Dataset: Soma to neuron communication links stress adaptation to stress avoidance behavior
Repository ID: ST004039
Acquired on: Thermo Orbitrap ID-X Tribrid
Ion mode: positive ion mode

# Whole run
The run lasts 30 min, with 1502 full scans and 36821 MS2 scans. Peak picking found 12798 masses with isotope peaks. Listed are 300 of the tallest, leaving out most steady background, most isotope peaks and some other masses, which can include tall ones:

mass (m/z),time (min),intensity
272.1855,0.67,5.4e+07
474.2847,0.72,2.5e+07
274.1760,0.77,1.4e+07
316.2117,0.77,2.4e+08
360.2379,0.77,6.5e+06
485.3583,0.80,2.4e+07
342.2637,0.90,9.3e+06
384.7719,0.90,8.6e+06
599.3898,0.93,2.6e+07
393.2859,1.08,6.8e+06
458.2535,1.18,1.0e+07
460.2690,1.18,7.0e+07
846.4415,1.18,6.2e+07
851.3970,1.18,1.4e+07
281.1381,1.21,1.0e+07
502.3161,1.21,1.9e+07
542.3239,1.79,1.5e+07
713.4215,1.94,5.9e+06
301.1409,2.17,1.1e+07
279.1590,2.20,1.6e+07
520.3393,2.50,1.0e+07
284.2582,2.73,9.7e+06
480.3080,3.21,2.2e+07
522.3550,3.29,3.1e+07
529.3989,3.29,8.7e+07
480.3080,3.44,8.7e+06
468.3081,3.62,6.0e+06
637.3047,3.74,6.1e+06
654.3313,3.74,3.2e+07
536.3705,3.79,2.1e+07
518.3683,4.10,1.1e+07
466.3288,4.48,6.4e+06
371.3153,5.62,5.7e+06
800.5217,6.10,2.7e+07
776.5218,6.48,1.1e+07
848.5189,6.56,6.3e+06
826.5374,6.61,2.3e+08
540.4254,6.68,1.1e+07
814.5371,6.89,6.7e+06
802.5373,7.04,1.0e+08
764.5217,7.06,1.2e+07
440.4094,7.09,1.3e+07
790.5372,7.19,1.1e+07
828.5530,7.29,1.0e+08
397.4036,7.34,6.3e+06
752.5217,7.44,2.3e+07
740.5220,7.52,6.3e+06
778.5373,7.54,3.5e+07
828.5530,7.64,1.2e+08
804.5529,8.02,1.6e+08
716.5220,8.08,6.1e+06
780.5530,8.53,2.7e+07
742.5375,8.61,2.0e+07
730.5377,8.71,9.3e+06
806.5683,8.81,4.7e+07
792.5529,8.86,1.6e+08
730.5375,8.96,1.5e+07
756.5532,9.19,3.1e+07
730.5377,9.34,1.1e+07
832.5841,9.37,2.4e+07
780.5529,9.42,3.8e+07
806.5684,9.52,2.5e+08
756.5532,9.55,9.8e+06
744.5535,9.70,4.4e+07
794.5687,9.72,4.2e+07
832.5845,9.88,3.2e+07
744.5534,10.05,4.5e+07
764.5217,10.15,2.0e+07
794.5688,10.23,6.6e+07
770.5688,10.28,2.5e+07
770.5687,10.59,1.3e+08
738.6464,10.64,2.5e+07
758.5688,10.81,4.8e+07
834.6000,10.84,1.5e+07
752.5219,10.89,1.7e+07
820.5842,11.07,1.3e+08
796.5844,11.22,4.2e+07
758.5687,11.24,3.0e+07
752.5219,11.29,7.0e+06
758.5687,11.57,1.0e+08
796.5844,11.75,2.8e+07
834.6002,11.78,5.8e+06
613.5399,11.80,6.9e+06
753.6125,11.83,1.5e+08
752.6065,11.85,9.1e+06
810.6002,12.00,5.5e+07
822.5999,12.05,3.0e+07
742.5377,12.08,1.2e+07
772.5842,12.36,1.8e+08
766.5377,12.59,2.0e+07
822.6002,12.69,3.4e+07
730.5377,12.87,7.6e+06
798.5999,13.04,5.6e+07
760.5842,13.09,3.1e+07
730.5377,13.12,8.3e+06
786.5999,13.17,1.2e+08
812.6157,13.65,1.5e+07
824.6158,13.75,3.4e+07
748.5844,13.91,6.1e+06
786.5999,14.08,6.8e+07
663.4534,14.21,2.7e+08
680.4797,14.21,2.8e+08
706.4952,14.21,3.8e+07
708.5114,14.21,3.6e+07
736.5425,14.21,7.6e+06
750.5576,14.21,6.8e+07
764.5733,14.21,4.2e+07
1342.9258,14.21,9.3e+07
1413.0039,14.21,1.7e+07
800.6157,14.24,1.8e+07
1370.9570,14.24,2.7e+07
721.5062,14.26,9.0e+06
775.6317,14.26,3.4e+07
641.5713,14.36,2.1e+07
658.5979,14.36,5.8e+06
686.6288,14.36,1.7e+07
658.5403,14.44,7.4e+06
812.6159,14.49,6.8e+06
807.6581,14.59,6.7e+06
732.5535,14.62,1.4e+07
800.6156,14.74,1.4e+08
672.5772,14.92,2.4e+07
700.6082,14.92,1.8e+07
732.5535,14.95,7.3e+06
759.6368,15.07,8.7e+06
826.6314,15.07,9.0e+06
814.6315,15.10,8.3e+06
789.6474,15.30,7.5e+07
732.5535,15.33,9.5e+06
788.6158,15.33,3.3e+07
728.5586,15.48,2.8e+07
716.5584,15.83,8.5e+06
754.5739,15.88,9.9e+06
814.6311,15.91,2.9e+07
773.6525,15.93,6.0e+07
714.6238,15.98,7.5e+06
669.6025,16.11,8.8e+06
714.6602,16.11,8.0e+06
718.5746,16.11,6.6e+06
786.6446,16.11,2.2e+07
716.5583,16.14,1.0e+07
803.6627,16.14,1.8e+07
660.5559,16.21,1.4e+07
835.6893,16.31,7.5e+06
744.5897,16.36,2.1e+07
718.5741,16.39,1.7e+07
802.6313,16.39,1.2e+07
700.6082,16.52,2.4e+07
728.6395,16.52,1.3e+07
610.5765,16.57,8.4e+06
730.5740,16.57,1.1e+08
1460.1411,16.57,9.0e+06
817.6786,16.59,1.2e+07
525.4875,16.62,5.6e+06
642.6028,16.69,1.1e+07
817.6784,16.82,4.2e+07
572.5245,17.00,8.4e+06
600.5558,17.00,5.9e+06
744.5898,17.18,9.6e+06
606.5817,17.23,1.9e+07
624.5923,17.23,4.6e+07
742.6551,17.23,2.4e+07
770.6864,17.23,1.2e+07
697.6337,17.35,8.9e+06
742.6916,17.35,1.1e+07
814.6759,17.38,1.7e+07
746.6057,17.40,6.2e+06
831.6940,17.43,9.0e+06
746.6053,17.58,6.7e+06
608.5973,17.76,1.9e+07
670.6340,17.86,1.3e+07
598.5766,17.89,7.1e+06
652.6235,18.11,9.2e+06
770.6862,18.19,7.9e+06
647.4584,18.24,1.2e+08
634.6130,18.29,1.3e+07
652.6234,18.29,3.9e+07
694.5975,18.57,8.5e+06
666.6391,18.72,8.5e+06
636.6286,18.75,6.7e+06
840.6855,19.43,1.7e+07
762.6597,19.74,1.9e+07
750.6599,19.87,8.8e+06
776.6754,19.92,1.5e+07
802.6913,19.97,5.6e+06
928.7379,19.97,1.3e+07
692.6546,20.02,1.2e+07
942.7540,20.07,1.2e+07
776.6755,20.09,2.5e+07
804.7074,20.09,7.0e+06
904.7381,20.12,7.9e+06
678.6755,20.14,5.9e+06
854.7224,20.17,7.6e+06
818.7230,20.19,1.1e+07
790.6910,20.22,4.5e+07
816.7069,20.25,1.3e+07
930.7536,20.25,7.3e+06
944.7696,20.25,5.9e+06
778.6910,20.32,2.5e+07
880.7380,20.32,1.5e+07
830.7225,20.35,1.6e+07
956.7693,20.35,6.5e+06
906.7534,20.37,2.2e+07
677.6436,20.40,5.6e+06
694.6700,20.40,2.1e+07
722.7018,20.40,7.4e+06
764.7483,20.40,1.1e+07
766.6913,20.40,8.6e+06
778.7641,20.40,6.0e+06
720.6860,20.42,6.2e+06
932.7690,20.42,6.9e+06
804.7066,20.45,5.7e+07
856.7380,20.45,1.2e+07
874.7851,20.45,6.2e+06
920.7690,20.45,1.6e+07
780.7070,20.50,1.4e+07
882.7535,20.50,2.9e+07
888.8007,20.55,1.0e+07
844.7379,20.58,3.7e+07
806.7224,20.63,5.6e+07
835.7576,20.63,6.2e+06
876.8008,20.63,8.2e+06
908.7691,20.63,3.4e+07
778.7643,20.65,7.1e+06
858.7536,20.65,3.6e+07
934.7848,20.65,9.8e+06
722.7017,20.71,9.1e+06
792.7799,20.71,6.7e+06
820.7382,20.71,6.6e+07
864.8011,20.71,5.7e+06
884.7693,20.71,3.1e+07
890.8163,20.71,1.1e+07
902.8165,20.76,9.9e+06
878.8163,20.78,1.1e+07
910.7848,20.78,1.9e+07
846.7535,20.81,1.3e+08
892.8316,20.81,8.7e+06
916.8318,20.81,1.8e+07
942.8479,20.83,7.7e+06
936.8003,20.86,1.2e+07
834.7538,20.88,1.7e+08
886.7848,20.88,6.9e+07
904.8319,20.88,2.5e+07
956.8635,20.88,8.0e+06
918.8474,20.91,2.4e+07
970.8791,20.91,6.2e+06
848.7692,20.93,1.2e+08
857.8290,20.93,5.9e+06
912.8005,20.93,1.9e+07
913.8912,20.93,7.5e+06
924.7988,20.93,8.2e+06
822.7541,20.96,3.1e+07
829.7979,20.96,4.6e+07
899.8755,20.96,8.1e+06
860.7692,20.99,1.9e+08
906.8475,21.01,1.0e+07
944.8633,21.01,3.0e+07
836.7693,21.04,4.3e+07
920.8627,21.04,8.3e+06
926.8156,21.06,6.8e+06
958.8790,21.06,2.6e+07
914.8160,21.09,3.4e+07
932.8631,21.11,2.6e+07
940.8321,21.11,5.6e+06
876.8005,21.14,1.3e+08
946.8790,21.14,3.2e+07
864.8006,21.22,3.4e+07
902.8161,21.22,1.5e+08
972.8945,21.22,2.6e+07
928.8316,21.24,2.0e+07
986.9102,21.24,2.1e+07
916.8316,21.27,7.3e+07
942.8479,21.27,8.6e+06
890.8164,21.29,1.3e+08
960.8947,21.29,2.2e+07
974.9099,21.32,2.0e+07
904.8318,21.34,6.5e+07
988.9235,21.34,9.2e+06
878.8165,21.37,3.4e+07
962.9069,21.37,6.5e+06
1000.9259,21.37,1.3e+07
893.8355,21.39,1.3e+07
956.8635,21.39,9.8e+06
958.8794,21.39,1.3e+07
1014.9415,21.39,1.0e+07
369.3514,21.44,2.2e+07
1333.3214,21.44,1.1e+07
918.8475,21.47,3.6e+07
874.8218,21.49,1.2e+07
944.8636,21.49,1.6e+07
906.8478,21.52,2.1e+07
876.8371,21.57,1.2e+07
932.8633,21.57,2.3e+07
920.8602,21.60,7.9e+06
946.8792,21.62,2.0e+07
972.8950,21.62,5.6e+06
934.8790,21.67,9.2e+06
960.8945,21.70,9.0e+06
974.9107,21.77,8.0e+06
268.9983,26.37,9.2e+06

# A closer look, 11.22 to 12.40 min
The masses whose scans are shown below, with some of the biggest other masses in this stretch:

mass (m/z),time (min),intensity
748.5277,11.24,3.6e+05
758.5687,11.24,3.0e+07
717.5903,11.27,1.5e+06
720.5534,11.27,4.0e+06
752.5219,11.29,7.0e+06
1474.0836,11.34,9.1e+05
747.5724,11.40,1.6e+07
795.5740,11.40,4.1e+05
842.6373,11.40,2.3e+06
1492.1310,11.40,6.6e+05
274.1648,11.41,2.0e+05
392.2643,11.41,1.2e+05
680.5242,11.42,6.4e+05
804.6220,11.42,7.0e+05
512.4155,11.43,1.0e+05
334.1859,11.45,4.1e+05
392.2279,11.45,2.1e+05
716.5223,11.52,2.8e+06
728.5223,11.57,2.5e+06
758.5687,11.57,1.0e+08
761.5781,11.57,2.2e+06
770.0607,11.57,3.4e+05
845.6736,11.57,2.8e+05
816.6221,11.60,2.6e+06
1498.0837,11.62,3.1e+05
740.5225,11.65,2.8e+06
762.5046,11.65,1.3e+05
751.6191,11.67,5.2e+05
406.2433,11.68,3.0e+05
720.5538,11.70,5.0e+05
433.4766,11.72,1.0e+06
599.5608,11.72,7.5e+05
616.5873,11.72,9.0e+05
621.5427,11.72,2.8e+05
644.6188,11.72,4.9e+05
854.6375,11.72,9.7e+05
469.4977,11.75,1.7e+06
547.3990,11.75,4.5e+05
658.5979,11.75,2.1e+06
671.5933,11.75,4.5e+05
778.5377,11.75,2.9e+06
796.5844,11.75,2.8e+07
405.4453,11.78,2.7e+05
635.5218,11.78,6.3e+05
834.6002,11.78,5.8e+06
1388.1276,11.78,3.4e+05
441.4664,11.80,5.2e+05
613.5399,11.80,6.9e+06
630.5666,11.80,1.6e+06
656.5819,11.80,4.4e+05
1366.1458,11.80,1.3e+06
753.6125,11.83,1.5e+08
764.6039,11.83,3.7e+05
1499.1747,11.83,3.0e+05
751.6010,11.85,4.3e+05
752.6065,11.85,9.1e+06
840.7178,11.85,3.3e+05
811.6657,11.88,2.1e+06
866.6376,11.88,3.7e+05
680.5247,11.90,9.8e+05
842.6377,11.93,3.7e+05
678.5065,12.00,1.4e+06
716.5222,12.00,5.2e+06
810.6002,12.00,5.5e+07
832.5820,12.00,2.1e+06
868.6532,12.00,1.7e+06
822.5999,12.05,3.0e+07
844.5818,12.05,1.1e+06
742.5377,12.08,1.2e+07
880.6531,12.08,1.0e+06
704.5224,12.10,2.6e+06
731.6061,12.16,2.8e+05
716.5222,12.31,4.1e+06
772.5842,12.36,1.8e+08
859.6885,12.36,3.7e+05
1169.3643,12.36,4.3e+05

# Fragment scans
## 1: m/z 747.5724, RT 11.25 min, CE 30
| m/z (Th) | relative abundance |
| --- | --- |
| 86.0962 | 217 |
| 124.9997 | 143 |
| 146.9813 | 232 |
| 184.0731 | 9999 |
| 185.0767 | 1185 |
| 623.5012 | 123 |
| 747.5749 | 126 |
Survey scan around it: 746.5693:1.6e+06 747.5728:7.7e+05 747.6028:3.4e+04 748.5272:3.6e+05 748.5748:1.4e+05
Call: Likely the lipid PC 33:1 (C41H80NO8P, [M+H]+). The selected precursor is its M+1 isotope peak. Estimated probability 0.89.

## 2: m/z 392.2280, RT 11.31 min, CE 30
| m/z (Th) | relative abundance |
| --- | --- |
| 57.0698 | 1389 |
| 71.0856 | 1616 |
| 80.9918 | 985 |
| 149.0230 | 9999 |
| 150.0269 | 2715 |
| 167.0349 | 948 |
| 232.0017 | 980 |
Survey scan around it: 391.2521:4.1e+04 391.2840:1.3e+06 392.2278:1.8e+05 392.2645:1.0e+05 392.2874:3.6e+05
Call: Tentative composition C18H34NO8+. This ion alone may not settle the call. Estimated probability 0.52. The spectrum may be mixed.
Peaks: 57.0698 C4H9+; 71.0856 C5H11+; 149.0230 C8H5O3+

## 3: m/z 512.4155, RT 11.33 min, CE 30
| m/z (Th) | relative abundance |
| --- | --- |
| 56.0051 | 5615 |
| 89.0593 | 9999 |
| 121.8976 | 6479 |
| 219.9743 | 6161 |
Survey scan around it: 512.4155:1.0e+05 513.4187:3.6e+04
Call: The ion is C26H58NO8+. A better scan would help confirm this. Much of the strong signal is not assigned to this ion.

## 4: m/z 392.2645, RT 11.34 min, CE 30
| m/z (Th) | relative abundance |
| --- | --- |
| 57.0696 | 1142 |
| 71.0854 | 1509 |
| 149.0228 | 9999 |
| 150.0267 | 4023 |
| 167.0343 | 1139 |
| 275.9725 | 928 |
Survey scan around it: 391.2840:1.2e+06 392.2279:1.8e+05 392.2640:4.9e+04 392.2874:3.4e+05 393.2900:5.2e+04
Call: Tentative composition C19H38NO7+. This spectrum alone may not be enough to confirm it. Estimated probability 0.54. The spectrum may be mixed.
Peaks: 57.0696 C4H9+; 71.0854 C5H11+; 149.0228 C8H5O3+; 167.0343 C8H7O4+

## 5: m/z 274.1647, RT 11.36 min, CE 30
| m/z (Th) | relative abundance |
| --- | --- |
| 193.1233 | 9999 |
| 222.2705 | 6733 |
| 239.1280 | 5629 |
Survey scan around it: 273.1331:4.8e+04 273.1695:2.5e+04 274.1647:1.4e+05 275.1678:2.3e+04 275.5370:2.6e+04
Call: Tentative composition C13H24NO5+.

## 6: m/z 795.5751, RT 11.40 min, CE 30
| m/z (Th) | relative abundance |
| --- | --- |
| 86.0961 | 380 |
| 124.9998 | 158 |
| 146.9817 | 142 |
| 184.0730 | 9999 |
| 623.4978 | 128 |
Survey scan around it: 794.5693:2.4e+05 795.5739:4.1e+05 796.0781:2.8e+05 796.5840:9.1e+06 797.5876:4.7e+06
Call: [M+H]+ of C45H80NO8P; a weak lead is PE-NMe2(18:3(6Z,9Z,12Z)/20:2(11Z,14Z)), CCCCCC=CCC=CCC=CCCCCC(=O)OCC(COP(=O)(O)OCCN(C)C)OC(=O)CCCCCCCCCC=CCC=CCCCCC or something close to it. The selected precursor is its M+1 isotope peak. Estimated probability 0.50.

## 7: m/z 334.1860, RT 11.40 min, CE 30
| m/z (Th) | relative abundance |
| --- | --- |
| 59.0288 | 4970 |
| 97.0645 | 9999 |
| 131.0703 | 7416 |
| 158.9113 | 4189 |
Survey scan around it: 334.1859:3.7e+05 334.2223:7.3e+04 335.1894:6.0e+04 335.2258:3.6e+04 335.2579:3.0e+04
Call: Tentative composition C15H28NO7+. A better scan would help confirm this. Estimated probability 0.83.
Peaks: 97.0645 C6H9O+; 131.0703 C6H11O3+

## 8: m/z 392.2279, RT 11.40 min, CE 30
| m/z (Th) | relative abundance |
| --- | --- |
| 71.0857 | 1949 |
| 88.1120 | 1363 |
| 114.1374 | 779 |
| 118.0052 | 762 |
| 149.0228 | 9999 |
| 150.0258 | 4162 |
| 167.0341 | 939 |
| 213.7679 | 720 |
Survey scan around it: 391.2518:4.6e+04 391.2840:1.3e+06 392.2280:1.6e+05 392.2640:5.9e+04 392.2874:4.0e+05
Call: Tentative composition C18H34NO8+. This ion alone may not settle the call. Estimated probability 0.72. The spectrum may be mixed.
Peaks: 71.0857 C5H11+; 88.1120 C5H14N+; 149.0228 C8H5O3+; 167.0341 C8H7O4+

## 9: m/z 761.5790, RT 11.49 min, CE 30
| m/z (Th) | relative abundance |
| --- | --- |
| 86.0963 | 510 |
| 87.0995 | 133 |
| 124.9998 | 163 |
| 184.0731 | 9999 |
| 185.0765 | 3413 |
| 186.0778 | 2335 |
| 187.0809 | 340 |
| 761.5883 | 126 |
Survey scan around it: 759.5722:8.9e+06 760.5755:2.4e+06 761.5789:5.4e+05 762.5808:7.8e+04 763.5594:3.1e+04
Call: Tentative composition C41H82N2O8P+. This ion alone may not settle the call. Estimated probability 0.86.
Peaks: 86.0963 C5H12N+; 184.0731 C5H15NO4P+

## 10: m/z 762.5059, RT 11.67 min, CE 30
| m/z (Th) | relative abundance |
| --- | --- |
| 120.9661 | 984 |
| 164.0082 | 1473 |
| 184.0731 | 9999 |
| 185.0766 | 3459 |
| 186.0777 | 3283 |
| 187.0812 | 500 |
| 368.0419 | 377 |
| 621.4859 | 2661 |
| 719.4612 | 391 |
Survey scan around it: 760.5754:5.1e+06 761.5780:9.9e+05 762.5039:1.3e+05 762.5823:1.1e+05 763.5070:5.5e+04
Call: Tentative composition C41H74NNaO8P+. Estimated probability 0.78.
Peaks: 164.0082 C2H8NNaO4P+

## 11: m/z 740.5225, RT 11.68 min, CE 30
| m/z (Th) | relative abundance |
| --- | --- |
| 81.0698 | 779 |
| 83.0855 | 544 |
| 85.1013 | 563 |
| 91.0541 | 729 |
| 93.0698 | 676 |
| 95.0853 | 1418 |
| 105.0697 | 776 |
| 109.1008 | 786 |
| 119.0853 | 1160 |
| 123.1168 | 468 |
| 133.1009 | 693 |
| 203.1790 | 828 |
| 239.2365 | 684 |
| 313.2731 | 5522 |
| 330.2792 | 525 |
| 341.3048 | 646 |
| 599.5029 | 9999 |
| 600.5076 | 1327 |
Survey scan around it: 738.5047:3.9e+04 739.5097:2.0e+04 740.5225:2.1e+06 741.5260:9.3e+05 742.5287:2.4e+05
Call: Lipid: PE 36:4 (C41H74NO8P, [M+H]+).
Peaks: 81.0698 C6H9+; 83.0855 C6H11+; 85.1013 C6H13+; 91.0541 C7H7+; 93.0698 C7H9+; 95.0853 C7H11+; 105.0697 C8H9+; 109.1008 C8H13+; 119.0853 C9H11+; 123.1168 C9H15+; 133.1009 C10H13+; 203.1790 C15H23+; 239.2365 C16H31O+; 313.2731 C19H37O3+; 330.2792 C22H36NO+; 341.3048 C21H41O3+; 599.5029 C39H67O4+

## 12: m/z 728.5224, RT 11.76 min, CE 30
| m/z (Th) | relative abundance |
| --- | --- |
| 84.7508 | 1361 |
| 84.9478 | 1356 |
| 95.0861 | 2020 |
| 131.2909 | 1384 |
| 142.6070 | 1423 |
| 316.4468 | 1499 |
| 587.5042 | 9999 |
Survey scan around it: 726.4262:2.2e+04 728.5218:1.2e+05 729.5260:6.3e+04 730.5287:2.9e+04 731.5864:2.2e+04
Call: Tentative composition C40H75NO8P+.
Peaks: 95.0861 C7H11+

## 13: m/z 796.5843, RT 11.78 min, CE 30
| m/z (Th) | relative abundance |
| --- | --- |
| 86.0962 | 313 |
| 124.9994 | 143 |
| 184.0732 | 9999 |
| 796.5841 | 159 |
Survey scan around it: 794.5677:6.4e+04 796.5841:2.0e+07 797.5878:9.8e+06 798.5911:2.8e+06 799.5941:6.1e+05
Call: Tentative composition C45H83NO8P+.
Peaks: 184.0732 C5H15NO4P+; 796.5841 C45H83NO8P+ precursor

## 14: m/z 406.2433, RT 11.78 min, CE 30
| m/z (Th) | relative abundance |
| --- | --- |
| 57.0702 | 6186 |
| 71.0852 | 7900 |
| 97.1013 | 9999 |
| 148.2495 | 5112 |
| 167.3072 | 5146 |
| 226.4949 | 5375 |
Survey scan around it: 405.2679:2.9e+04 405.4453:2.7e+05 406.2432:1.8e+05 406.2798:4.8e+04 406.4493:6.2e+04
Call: Tentative composition C19H36NO8+. A better scan would help confirm this. Estimated probability 0.84. The spectrum may be mixed.
Peaks: 57.0702 C4H9+; 71.0852 C5H11+; 97.1013 C7H13+

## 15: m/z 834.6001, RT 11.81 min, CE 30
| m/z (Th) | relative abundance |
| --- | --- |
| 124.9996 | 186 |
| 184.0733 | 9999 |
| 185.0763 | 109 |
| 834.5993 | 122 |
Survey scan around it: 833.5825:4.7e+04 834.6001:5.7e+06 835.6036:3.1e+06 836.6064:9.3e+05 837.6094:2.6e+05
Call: Lipid PC 40:6 (C48H84NO8P, [M+H]+); chains and positions are not fixed. Estimated probability 0.98.
Peaks: 184.0733 C5H15NO4P+; 834.5993 C48H85NO8P+ precursor

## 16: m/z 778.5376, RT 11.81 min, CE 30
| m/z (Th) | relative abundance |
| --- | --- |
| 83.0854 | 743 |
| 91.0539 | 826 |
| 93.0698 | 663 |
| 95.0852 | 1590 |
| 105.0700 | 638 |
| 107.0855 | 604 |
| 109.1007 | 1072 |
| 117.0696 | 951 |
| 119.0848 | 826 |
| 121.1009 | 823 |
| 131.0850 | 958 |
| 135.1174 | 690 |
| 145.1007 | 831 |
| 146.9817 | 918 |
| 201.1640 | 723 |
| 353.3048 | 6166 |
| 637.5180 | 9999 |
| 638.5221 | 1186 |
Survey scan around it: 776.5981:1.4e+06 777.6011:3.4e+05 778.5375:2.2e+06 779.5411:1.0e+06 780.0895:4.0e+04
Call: The ion is C44H77NO8P+. Estimated probability 1.00. Likely class: Glycerophospholipids.
Peaks: 83.0854 C6H11+; 91.0539 C7H7+; 93.0698 C7H9+; 95.0852 C7H11+; 105.0700 C8H9+; 107.0855 C8H11+; 109.1007 C8H13+; 117.0696 C9H9+; 119.0848 C9H11+; 121.1009 C9H13+; 131.0850 C10H11+; 135.1174 C10H15+; 145.1007 C11H13+; 201.1640 C15H21+; 353.3048 C22H41O3+; 637.5180 C42H69O4+

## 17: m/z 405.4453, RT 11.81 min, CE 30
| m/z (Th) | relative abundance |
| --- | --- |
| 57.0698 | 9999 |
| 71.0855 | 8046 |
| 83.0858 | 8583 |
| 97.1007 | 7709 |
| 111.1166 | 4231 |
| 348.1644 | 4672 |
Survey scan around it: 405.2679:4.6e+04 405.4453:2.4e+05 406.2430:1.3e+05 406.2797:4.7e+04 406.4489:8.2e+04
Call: The ion is best explained as C29H57+.
Peaks: 57.0698 C4H9+; 71.0855 C5H11+; 83.0858 C6H11+; 97.1007 C7H13+; 111.1166 C8H15+

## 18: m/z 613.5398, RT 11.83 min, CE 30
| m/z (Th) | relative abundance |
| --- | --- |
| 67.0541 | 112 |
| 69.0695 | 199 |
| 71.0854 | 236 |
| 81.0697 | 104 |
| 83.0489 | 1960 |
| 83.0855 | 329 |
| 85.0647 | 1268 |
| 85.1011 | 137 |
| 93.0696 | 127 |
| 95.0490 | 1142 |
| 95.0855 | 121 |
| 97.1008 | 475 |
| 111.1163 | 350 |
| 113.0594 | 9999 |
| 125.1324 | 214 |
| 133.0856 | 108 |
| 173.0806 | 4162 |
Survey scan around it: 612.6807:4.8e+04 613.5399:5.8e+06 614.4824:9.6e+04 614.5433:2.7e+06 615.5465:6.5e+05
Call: C37H73O6+; most likely C37H72O6 as [M+H]+. No structure assigned. Estimated probability 0.85.
Structure candidates for C37H72O6 [M+H]+, most likely first: CC(=O)OC1CC(O)C(OC(C)CCCCCCCCCCCCCCCCCCCCCCCCCC(C)O)OC1C (in silico), p=0.10; something else, p=0.90
Peaks: 83.0489 C5H7O+; 85.0647 C5H9O+; 95.0490 C6H7O+; 97.1008 C7H13+; 113.0594 C6H9O2+; 173.0806 C8H13O4+

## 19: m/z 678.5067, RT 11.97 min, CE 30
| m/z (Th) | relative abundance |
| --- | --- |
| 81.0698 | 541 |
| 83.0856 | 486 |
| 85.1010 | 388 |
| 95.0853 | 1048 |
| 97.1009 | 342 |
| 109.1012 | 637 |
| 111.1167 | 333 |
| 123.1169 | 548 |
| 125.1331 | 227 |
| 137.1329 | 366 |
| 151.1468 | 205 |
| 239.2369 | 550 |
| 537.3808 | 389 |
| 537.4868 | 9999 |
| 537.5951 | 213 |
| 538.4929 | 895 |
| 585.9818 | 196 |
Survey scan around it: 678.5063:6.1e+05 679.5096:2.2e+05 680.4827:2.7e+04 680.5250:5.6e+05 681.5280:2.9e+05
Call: Lipid: PE 31:0 (C36H72NO8P, [M+H]+).
Peaks: 81.0698 C6H9+; 83.0856 C6H11+; 95.0853 C7H11+; 109.1012 C8H13+; 123.1169 C9H15+; 239.2369 C16H31O+; 537.4868 C34H65O4+

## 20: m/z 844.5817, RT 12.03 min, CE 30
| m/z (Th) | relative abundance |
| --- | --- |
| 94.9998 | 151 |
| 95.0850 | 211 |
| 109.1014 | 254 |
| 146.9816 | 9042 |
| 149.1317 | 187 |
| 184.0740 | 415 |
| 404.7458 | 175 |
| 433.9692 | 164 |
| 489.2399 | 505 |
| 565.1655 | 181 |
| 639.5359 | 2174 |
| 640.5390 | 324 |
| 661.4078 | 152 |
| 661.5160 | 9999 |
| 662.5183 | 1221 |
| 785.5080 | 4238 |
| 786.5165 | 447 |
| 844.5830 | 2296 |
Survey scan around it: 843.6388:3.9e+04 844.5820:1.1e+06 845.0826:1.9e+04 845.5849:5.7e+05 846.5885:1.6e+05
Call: C47H84NNaO8P+; most likely C47H84NO8P as [M+Na]+. No structure assigned. Estimated probability 0.98. Likely class: Glycerophospholipids.
Peaks: 146.9816 C2H5NaO4P+; 639.5359 C45H69NO+•; 785.5080 C44H75NaO8P+; 844.5830 C47H84NNaO8P+ precursor

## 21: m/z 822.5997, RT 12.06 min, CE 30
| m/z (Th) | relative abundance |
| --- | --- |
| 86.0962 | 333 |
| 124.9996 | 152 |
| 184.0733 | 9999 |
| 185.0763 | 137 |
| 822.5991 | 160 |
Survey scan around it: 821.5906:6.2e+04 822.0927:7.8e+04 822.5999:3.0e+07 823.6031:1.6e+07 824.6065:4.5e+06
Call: Elutes with scan 20, and together they fit one molecule, C47H84NO8P, as [M+Na]+ there and [M+H]+ here. That would make the ion C47H85NO8P+.
Peaks: 184.0733 C5H15NO4P+; 822.5991 C47H85NO8P+ precursor

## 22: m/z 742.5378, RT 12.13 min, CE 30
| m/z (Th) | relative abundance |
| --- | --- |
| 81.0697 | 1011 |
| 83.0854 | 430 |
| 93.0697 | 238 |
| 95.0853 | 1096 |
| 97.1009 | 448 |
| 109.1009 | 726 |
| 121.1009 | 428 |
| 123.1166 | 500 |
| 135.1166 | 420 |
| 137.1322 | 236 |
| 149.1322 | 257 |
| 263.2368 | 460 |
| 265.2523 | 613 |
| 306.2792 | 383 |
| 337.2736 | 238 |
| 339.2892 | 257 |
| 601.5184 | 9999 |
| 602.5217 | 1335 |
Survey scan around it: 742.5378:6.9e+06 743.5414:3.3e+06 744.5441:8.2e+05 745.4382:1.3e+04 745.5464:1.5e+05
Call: Level 3: PE 36:3 | C41H76NO8P | [M+H]+.
Peaks: 81.0697 C6H9+; 83.0854 C6H11+; 95.0853 C7H11+; 97.1009 C7H13+; 109.1009 C8H13+; 121.1009 C9H13+; 123.1166 C9H15+; 135.1166 C10H15+; 263.2368 C18H31O+; 265.2523 C18H33O+; 601.5184 C39H69O4+

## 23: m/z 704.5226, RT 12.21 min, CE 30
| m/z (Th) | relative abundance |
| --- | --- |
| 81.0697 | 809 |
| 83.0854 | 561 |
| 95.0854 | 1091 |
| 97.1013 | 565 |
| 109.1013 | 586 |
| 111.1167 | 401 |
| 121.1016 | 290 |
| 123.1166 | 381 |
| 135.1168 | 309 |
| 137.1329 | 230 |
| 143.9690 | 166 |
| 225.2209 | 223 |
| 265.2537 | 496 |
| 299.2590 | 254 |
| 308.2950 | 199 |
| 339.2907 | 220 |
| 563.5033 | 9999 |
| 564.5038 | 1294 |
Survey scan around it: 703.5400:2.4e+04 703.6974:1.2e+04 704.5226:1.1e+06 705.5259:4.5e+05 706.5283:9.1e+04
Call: Fragments are those of a phosphatidylethanolamine. Mass fits PE 33:1, C38H74NO8P, as [M+H]+. Sum composition; the individual chains are not resolved.
Peaks: 81.0697 C6H9+; 83.0854 C6H11+; 95.0854 C7H11+; 97.1013 C7H13+; 109.1013 C8H13+; 111.1167 C8H15+; 563.5033 C36H67O4+

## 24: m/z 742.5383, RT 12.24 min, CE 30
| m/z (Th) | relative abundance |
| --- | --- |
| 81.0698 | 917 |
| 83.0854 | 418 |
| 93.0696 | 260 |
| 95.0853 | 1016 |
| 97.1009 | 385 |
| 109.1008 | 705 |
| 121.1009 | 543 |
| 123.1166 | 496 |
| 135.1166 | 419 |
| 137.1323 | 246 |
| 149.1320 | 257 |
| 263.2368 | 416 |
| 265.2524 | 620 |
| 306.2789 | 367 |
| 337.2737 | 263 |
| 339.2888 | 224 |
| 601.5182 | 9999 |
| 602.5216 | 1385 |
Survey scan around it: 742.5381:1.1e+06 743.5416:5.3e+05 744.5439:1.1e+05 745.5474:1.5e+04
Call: PE 36:3, C41H76NO8P, [M+H]+; phosphatidylethanolamine by its class-specific fragments.
Peaks: 81.0698 C6H9+; 83.0854 C6H11+; 95.0853 C7H11+; 109.1008 C8H13+; 121.1009 C9H13+; 123.1166 C9H15+; 135.1166 C10H15+; 263.2368 C18H31O+; 265.2524 C18H33O+; 601.5182 C39H69O4+

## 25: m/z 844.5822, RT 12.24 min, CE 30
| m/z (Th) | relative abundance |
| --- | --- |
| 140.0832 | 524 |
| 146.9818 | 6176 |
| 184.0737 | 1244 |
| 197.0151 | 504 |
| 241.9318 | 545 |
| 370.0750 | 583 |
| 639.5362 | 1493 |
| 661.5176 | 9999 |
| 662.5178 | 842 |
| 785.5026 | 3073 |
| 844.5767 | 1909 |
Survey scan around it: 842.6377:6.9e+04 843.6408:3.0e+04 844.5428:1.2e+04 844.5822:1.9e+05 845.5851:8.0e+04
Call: C47H84NNaO8P+; most likely C47H84NO8P as [M+Na]+. No structure assigned. Estimated probability 0.98. Likely class: Glycerophospholipids.
Peaks: 146.9818 C2H5NaO4P+; 639.5362 C45H69NO+•; 661.5176 C44H69O4+; 844.5767 C47H84NNaO8P+ precursor

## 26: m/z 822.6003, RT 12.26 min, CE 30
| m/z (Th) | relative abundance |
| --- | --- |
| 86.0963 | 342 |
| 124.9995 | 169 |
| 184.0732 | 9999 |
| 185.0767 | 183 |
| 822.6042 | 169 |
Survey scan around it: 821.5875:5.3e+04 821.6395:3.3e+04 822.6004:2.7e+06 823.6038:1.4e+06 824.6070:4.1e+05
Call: This mass peaks at the same time as that of scan 20, and together they fit one molecule, C47H84NO8P, as [M+Na]+ there and [M+H]+ here. That would make the ion C47H85NO8P+.
Peaks: 184.0732 C5H15NO4P+; 822.6042 C47H85NO8P+ precursor

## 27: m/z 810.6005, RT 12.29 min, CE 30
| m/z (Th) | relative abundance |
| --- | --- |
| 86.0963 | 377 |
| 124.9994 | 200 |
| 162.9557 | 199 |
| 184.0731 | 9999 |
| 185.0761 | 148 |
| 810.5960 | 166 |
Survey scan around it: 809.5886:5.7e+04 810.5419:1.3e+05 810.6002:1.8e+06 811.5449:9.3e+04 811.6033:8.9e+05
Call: phosphatidylcholine; PC 38:4; C46H84NO8P; [M+H]+.
Peaks: 184.0731 C5H15NO4P+; 810.5960 C46H85NO8P+ precursor

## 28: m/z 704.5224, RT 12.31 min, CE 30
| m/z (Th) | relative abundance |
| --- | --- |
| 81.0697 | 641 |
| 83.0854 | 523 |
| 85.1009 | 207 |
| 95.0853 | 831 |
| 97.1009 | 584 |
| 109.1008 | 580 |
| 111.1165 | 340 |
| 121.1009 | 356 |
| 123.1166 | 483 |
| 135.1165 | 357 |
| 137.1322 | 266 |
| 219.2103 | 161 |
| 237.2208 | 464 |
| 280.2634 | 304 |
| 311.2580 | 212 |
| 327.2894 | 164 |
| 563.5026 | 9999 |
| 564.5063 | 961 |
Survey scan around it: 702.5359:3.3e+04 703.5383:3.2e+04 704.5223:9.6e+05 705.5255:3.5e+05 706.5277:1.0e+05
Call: Fragments are those of a phosphatidylethanolamine. Mass fits PE 33:1, C38H74NO8P, as [M+H]+.
Peaks: 81.0697 C6H9+; 83.0854 C6H11+; 95.0853 C7H11+; 97.1009 C7H13+; 109.1008 C8H13+; 123.1166 C9H15+; 237.2208 C16H29O+; 563.5026 C36H67O4+

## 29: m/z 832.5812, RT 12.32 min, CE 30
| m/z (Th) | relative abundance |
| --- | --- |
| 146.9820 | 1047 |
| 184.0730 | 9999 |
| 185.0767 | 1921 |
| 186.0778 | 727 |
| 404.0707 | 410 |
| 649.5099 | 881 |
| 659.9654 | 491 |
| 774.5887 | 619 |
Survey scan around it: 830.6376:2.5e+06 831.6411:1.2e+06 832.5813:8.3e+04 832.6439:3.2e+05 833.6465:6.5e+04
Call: The ion is C46H84NNaO8P+. Estimated probability 0.95. Likely class: Glycerophospholipids. A better scan would help confirm this. The spectrum may be mixed.
Peaks: 146.9820 C2H5NaO4P+

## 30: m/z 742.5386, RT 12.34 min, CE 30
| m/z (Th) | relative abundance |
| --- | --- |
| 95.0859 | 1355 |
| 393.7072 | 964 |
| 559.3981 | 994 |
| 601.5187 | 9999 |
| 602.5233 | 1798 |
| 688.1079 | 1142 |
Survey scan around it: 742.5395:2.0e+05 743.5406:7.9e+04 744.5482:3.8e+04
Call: Lipid: PE 36:3 (C41H76NO8P, [M+H]+).
Peaks: 95.0859 C7H11+; 601.5187 C39H69O4+

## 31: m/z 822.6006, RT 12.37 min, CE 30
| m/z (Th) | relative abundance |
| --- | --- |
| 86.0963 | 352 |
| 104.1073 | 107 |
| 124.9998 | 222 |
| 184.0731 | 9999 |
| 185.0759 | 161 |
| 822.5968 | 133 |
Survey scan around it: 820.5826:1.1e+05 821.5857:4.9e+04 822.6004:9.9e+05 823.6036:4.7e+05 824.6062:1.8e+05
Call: This mass peaks at the same time as that of scan 20, and together they fit one molecule, C47H84NO8P, as [M+Na]+ there and [M+H]+ here. The ion is then C47H85NO8P+.
Peaks: 184.0731 C5H15NO4P+; 822.5968 C47H85NO8P+ precursor

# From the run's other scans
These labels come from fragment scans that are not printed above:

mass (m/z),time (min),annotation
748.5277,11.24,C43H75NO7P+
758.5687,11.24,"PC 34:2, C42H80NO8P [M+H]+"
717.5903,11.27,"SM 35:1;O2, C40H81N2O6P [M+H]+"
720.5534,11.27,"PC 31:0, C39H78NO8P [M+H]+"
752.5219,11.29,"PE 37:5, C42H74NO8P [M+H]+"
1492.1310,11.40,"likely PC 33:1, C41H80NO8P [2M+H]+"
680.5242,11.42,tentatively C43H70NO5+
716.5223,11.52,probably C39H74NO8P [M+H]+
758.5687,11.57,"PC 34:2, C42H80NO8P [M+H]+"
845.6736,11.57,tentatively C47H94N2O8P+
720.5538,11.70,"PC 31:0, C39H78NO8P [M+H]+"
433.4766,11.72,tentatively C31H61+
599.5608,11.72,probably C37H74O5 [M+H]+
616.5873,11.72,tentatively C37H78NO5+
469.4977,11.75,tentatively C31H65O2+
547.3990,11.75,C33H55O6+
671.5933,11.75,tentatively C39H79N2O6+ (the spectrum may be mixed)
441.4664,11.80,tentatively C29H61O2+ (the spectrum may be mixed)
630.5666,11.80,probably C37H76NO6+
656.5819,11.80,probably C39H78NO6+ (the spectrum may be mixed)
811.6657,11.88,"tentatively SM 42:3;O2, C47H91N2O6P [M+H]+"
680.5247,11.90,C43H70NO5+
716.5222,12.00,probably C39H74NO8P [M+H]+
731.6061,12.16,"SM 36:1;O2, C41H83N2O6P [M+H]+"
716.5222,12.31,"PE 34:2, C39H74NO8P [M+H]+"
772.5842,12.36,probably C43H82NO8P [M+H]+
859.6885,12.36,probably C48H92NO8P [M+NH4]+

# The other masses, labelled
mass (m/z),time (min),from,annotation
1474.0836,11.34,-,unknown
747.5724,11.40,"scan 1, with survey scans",probably an isotope peak of 746.5690
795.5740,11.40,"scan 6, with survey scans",probably an isotope peak of 794.5693
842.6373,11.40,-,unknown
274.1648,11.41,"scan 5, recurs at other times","tentatively C13H24NO5+ (perhaps background, or a peak's tail)"
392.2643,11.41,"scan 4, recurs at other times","tentatively C19H38NO7+ (the spectrum may be mixed) (perhaps background, or a peak's tail)"
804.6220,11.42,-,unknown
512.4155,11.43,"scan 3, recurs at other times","probably C26H58NO8+ (the spectrum may be mixed) (perhaps background, or a peak's tail)"
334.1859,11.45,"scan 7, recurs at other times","tentatively C15H28NO7+ (perhaps background, or a peak's tail)"
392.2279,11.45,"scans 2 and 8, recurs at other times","tentatively C18H34NO8+ (the spectrum may be mixed) (perhaps background, or a peak's tail)"
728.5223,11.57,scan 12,tentatively C40H75NO8P+
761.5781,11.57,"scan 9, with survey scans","probably an isotope peak of 758.5687, and not the ion that its scan alone suggests"
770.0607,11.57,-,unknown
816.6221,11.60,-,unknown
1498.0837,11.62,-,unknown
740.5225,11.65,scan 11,"PE 36:4, C41H74NO8P [M+H]+"
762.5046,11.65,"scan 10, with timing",probably [M+Na]+ of the molecule that gives 740.5225 (PE 36:4)
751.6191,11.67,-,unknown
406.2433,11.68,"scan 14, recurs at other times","tentatively C19H36NO8+ (the spectrum may be mixed) (perhaps background, or a peak's tail)"
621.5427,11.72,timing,probably [M+Na]+ of the molecule that gives 599.5608 (C37H74O5)
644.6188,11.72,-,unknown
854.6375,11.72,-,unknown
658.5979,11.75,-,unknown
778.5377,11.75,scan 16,C44H77NO8P+
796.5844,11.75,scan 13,tentatively C45H83NO8P+
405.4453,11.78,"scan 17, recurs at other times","C29H57+ (perhaps background, or a peak's tail)"
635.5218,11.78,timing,probably [M+Na]+ of the molecule that gives 613.5399 (C37H72O6)
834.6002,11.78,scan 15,"PC 40:6, C48H84NO8P [M+H]+"
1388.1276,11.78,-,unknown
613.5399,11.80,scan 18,probably C37H72O6 [M+H]+
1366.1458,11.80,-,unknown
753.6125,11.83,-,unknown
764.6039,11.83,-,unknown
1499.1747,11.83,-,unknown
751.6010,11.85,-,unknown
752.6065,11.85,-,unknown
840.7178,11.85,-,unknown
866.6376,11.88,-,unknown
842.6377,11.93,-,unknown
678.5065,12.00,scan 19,"PE 31:0, C36H72NO8P [M+H]+"
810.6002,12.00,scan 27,"PC 38:4, C46H84NO8P [M+H]+"
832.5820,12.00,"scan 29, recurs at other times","probably C46H84NNaO8P+ (the spectrum may be mixed) (perhaps background, or a peak's tail)"
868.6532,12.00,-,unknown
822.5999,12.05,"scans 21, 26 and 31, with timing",probably [M+H]+ of the molecule that gives 844.5818 (C47H84NO8P)
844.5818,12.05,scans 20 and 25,probably C47H84NO8P [M+Na]+
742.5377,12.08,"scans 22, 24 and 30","PE 36:3, C41H76NO8P [M+H]+"
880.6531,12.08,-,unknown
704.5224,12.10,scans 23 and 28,"PE 33:1, C38H74NO8P [M+H]+"
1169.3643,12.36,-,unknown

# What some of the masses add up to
- At 11.65 min, 2 masses probably come from one molecule, PE 36:4 (C41H74NO8P): 740.5225 [M+H]+ and 762.5046 [M+Na]+.
- At 11.72 min, 2 masses probably come from one molecule, C37H74O5: 599.5608 [M+H]+ and 621.5427 [M+Na]+.
- At 11.80 min, 2 masses probably come from one molecule, C37H72O6: 613.5399 [M+H]+ and 635.5218 [M+Na]+.
- At 12.05 min, 2 masses probably come from one molecule, C47H84NO8P: 844.5818 [M+Na]+ and 822.5999 [M+H]+.